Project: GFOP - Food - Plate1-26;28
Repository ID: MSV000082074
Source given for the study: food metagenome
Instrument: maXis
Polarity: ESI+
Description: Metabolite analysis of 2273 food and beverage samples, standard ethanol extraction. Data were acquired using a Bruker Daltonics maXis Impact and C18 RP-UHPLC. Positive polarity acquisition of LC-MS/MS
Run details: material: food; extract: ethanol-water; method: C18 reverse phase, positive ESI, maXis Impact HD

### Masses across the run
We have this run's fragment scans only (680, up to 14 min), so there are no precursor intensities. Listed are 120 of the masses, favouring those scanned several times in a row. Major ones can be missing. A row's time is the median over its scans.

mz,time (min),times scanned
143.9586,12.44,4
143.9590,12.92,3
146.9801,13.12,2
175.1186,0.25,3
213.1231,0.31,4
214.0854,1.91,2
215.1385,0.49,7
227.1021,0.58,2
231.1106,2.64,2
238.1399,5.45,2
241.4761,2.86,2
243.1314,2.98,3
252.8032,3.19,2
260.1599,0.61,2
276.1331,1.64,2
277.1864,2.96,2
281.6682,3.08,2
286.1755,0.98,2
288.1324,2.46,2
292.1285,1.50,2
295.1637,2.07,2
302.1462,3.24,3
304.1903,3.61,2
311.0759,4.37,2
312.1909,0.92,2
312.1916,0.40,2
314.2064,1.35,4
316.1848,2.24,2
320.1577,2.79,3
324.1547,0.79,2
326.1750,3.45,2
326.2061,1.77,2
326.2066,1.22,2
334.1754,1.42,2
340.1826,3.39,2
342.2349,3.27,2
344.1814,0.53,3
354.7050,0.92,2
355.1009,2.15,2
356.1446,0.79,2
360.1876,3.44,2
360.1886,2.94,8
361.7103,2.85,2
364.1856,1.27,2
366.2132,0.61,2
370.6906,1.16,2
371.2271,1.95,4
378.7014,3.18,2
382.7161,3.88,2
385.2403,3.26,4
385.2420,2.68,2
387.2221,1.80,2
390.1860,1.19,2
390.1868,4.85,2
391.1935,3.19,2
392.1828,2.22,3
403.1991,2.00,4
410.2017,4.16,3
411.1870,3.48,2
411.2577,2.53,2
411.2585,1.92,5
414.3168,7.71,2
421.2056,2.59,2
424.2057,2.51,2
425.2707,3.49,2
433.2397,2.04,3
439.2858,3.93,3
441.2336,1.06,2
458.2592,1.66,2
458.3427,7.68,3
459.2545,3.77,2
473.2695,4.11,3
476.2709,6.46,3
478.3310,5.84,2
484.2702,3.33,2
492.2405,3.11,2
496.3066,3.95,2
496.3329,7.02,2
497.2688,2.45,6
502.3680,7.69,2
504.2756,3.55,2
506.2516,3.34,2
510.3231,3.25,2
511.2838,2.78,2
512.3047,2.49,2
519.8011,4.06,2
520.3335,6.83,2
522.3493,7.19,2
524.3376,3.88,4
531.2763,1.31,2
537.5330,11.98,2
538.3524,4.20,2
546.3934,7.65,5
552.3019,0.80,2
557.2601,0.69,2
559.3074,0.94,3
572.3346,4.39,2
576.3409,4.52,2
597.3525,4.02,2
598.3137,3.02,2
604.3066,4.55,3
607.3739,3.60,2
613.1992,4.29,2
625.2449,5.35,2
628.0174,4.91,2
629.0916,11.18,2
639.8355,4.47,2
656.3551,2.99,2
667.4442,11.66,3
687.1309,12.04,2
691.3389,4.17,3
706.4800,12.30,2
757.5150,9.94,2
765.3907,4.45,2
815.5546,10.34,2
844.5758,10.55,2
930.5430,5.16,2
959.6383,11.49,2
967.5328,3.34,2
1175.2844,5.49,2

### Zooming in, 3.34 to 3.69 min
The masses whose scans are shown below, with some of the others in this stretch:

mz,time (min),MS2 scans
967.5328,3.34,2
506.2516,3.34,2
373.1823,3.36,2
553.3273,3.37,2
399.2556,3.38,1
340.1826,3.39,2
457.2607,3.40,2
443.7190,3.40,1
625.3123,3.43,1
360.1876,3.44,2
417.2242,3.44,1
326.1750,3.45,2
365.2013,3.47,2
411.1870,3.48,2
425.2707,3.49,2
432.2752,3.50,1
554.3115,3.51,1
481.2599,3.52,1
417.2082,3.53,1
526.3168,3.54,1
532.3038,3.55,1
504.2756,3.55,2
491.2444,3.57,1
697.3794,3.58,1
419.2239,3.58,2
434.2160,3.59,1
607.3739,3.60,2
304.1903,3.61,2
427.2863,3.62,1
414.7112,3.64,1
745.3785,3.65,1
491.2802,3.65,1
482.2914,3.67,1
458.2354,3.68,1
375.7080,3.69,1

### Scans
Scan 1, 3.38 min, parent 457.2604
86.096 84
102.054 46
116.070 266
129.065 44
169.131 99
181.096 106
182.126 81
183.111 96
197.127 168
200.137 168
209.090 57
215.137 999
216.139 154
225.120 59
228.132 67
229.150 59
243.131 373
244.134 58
The ion is C21H37N4O7+.

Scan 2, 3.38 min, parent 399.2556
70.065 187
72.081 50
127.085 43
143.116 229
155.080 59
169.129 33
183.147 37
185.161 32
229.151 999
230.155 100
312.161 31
C19H35N4O5+; most likely C19H34N4O5 as [M+H]+. No structure assigned.

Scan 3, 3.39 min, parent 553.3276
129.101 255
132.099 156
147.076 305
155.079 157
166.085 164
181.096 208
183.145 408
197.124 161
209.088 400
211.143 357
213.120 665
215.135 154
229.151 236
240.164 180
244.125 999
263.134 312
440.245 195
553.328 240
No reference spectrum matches. No confident formula. Fragments with one fitting formula: 147.076 C5H11N2O3+.

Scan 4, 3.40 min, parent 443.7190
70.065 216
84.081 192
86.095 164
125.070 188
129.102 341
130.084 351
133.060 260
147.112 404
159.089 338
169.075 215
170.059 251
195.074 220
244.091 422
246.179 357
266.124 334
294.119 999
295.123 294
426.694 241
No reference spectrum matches. No confident formula. Precursor loses NH3 to 426.694. Fragments with one fitting formula: 147.112 C6H15N2O2+, 129.102 C6H13N2O+, 84.081 C5H10N+, 70.065 C4H8N+. Possible markers: 84.081 (lysine or pipecolate immonium), 70.065 (proline immonium).

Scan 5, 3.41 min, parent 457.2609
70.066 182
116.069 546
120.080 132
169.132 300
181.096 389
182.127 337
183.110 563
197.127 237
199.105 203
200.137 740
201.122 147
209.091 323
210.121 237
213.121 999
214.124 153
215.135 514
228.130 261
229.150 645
C21H37N4O7+; most likely C21H36N4O7 as [M+H]+. No structure assigned. A better scan would help confirm this. Estimated probability 0.85.
Assigned peaks: m/z 70.066 C4H8N+ | m/z 120.080 C8H10N+ | m/z 169.132 C9H17N2O+ | m/z 181.096 C9H13N2O2+ | m/z 182.127 C9H16N3O+ | m/z 197.127 C10H17N2O2+ | m/z 201.122 C9H17N2O3+ | m/z 209.091 C10H13N2O3+ | m/z 213.121 C10H17N2O3+

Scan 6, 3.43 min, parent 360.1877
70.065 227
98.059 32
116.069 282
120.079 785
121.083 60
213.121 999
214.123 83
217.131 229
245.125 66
The ion is C19H26N3O4+. Estimated probability 1.00. Class: Polypeptides.
Assigned peaks: m/z 70.065 C4H8N+ | m/z 116.069 C5H10NO2+ | m/z 120.079 C8H10N+ | m/z 217.131 C13H17N2O+

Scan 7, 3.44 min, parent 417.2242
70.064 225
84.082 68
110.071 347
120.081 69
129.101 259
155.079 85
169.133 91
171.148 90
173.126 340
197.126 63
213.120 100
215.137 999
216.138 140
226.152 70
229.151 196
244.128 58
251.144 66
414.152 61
Best ion formula, uncertain: C23H30N4NaO2+. Another ion of the same compound would help confirm this. Some main peaks are unassigned, so the spectrum may be mixed.

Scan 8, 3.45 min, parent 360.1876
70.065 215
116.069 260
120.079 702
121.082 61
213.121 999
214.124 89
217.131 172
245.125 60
The ion is C19H26N3O4+. Estimated probability 1.00.
Assigned peaks: m/z 70.065 C4H8N+ | m/z 116.069 C5H10NO2+ | m/z 120.079 C8H10N+

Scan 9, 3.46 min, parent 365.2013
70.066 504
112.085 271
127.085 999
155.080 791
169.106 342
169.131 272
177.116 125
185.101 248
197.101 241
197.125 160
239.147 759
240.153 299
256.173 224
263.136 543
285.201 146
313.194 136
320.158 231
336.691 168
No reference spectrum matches. No confident formula. Fragments with one fitting formula: 70.066 C4H8N+. Possible markers: 70.066 (proline immonium).

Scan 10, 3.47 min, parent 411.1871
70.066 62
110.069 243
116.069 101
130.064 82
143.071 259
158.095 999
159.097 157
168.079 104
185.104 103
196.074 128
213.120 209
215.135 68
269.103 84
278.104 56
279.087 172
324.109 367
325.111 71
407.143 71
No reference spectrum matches. No confident formula. Fragments with one fitting formula: 116.069 C5H10NO2+, 70.066 C4H8N+.

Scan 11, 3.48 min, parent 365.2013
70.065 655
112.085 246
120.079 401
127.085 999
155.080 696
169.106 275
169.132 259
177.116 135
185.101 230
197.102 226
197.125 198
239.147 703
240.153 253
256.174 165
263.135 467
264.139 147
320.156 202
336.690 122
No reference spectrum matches. No confident formula. Fragments with one fitting formula: 70.065 C4H8N+. Possible markers: 70.065 (proline immonium).

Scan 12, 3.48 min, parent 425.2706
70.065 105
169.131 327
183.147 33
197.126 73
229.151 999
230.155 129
C21H37N4O5+; most likely C21H36N4O5 as [M+H]+. No structure assigned. Some main peaks are unassigned, so the spectrum may be mixed.

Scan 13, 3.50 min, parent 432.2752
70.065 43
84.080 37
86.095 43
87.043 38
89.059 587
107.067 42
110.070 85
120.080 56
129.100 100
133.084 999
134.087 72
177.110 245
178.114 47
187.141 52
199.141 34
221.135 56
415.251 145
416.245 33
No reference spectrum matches. No confident formula. Precursor loses NH3 to 415.251. Fragments with one fitting formula: 89.059 C4H9O2+. Possible markers: 89.059 (polyethylene glycol unit).

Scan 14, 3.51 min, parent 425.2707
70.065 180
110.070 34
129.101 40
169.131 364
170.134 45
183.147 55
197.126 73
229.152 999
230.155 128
C21H37N4O5+; most likely C21H36N4O5 as [M+H]+. No structure assigned. Some main peaks are unassigned, so the spectrum may be mixed.

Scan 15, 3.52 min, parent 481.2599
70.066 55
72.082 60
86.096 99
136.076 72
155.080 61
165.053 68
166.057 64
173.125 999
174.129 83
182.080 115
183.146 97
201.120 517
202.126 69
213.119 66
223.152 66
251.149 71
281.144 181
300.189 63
Best ion formula, uncertain: C20H42NaO11+. Another ion of the same compound would help confirm this. Some main peaks are unassigned, so the spectrum may be mixed.

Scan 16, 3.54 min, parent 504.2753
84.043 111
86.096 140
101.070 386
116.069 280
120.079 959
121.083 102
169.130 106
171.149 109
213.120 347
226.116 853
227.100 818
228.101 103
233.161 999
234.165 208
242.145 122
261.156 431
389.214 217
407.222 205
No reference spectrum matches. No confident formula. Fragments with one fitting formula: 101.070 C4H9N2O+, 86.096 C5H12N+.

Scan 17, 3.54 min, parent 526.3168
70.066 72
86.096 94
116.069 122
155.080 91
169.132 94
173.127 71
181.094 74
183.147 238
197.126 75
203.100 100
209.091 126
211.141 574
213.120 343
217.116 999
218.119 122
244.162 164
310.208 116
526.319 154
Best ion formula, uncertain: C22H49NNaO11+. Another ion of the same compound would help confirm this. Some main peaks are unassigned, so the spectrum may be mixed.

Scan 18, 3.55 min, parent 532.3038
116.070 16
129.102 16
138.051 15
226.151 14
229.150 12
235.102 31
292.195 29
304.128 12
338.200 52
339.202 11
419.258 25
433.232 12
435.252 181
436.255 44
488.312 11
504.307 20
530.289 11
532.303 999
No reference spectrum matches. No confident formula. Precursor loses CO to 504.307. Fragments with one fitting formula: 116.070 C5H10NO2+.

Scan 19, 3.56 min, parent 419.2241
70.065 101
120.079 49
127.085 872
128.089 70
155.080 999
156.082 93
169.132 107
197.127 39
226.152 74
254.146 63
C21H31N4O5+; most likely C21H30N4O5 as [M+H]+. No structure assigned. Estimated probability 0.98. Class: Polypeptides.
Candidates for C21H30N4O5 [M+H]+, with the chance of each: CC(C)C(NC(=O)C1CCCN1C(=O)CN)C(=O)NC(Cc1ccccc1)C(=O)O (in silico) 0.16 | something else 0.84
Assigned peaks: m/z 70.065 C4H8N+ | m/z 120.079 C8H10N+ | m/z 127.085 C6H11N2O+ | m/z 169.132 C9H17N2O+

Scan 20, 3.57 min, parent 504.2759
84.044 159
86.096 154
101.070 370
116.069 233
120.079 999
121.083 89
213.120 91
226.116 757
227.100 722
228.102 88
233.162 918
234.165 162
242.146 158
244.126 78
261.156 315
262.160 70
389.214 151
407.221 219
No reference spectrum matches. No confident formula. Fragments with one fitting formula: 116.069 C5H10NO2+, 101.070 C4H9N2O+, 86.096 C5H12N+, 84.044 C4H6NO+. Possible markers: 86.096 (leucine or isoleucine immonium), 84.044 (glutamate or glutamine fragment).

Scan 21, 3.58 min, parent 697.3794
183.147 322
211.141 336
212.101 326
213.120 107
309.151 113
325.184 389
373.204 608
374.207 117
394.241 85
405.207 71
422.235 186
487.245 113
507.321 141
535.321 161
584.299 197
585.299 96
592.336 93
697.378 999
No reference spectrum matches. No confident formula.

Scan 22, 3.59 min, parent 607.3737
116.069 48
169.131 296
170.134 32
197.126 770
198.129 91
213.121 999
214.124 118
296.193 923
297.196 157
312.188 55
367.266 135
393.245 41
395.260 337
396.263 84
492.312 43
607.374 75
[M+H]+ of C30H50N6O7; a weak lead is CC(C)C(NC(=O)C1CCCN1)C(=O)NC(C(=O)NC(C(=O)N1CCCC1C(=O)N1CCCC1C(=O)O)C(C)C)C(C)C or something close to it. Estimated probability 0.65.
Assigned peaks: m/z 116.069 C5H10NO2+ | m/z 197.126 C8H15N5O+• | m/z 213.121 C8H15N5O2+• | m/z 296.193 C10H26N5O5+ | m/z 312.188 C10H26N5O6+ | m/z 393.245 C15H33N6O6+ | m/z 395.260 C15H35N6O6+ | m/z 607.374 C30H51N6O7+ (precursor)

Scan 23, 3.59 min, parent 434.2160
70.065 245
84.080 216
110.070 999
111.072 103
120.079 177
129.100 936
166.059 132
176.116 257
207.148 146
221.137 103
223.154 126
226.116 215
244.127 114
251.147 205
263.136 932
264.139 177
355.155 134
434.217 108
Best ion formula, uncertain: C23H32NO7+. Another ion of the same compound would help confirm this.

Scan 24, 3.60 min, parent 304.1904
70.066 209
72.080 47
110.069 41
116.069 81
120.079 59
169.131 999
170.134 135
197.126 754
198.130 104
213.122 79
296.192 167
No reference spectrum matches. No confident formula. Fragments with one fitting formula: 116.069 C5H10NO2+, 70.066 C4H8N+. Possible markers: 70.066 (proline immonium).

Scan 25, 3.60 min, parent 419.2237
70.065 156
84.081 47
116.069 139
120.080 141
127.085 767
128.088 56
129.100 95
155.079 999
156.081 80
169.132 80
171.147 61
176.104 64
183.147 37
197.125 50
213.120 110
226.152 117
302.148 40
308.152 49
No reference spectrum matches. No confident formula. Fragments with one fitting formula: 116.069 C5H10NO2+, 70.065 C4H8N+. Possible markers: 70.065 (proline immonium).

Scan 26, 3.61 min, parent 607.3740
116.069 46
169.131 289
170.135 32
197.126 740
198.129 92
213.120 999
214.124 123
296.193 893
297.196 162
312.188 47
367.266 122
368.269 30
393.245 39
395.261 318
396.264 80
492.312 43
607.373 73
[M+H]+ of C30H50N6O7; a weak lead is CC(C)C(NC(=O)C1CCCN1)C(=O)NC(C(=O)NC(C(=O)N1CCCC1C(=O)N1CCCC1C(=O)O)C(C)C)C(C)C or something close to it. Estimated probability 0.65. Class: Polypeptides.
Assigned peaks: m/z 197.126 C8H15N5O+• | m/z 213.120 C8H15N5O2+• | m/z 296.193 C10H26N5O5+ | m/z 312.188 C10H26N5O6+ | m/z 395.261 C15H35N6O6+ | m/z 607.373 C30H51N6O7+ (precursor)

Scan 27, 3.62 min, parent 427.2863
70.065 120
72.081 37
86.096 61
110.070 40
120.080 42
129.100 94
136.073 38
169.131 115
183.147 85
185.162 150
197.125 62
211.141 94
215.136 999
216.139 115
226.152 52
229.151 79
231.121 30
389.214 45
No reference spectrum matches. No confident formula. Fragments with one fitting formula: 86.096 C5H12N+, 70.065 C4H8N+.

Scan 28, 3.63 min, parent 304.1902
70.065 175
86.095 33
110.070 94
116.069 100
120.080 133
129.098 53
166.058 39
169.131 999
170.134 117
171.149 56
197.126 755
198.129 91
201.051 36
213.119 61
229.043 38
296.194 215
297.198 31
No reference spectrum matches. No confident formula. Fragments with one fitting formula: 116.069 C5H10NO2+, 70.065 C4H8N+. Possible markers: 70.065 (proline immonium).

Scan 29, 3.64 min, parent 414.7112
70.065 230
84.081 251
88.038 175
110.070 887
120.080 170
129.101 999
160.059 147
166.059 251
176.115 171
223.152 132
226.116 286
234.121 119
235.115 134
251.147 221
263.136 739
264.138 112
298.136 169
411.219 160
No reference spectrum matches. No confident formula. Fragments with one fitting formula: 88.038 C3H6NO2+, 84.081 C5H10N+, 70.065 C4H8N+. Possible markers: 84.081 (lysine or pipecolate immonium), 70.065 (proline immonium).

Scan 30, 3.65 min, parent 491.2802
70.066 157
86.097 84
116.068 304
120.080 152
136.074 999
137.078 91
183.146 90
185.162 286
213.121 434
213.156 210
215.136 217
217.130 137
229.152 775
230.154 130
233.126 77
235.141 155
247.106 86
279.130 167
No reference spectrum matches. No confident formula. Fragments with one fitting formula: 86.097 C5H12N+, 70.066 C4H8N+. Possible markers: 70.066 (proline immonium).

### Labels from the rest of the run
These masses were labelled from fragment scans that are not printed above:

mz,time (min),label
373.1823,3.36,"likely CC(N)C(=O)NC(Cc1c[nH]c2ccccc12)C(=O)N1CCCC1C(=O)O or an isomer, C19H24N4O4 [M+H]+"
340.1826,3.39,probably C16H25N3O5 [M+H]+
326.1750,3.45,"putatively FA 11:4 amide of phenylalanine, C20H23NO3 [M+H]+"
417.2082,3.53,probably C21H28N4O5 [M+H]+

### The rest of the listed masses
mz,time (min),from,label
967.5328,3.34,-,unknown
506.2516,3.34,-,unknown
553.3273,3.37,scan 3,unknown
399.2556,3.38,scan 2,probably C19H34N4O5 [M+H]+
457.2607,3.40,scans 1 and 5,probably C21H36N4O7 [M+H]+
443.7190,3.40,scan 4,unknown
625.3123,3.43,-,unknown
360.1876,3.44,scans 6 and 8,C19H26N3O4+
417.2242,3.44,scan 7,tentatively C23H30N4NaO2+ (the spectrum may be mixed)
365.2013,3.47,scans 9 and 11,unknown
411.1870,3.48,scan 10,unknown
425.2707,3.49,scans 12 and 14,probably C21H36N4O5 [M+H]+ (the spectrum may be mixed)
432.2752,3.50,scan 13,unknown
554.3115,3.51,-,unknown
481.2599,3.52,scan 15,tentatively C20H42NaO11+ (the spectrum may be mixed)
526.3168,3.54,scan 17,tentatively C22H49NNaO11+ (the spectrum may be mixed)
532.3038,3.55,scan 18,unknown
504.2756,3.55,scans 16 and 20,unknown
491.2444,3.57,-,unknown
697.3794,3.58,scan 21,unknown
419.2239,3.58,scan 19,probably C21H30N4O5 [M+H]+
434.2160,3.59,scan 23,tentatively C23H32NO7+
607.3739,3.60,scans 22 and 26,"tentatively CC(C)C(NC(=O)C1CCCN1)C(=O)NC(C(=O)NC(C(=O)N1CCCC1C(=O)N1CCCC1C(=O)O)C(C)C)C(C)C or an isomer, C30H50N6O7 [M+H]+"
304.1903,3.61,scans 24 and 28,unknown
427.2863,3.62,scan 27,unknown
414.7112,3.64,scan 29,unknown
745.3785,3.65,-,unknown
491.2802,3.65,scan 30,unknown
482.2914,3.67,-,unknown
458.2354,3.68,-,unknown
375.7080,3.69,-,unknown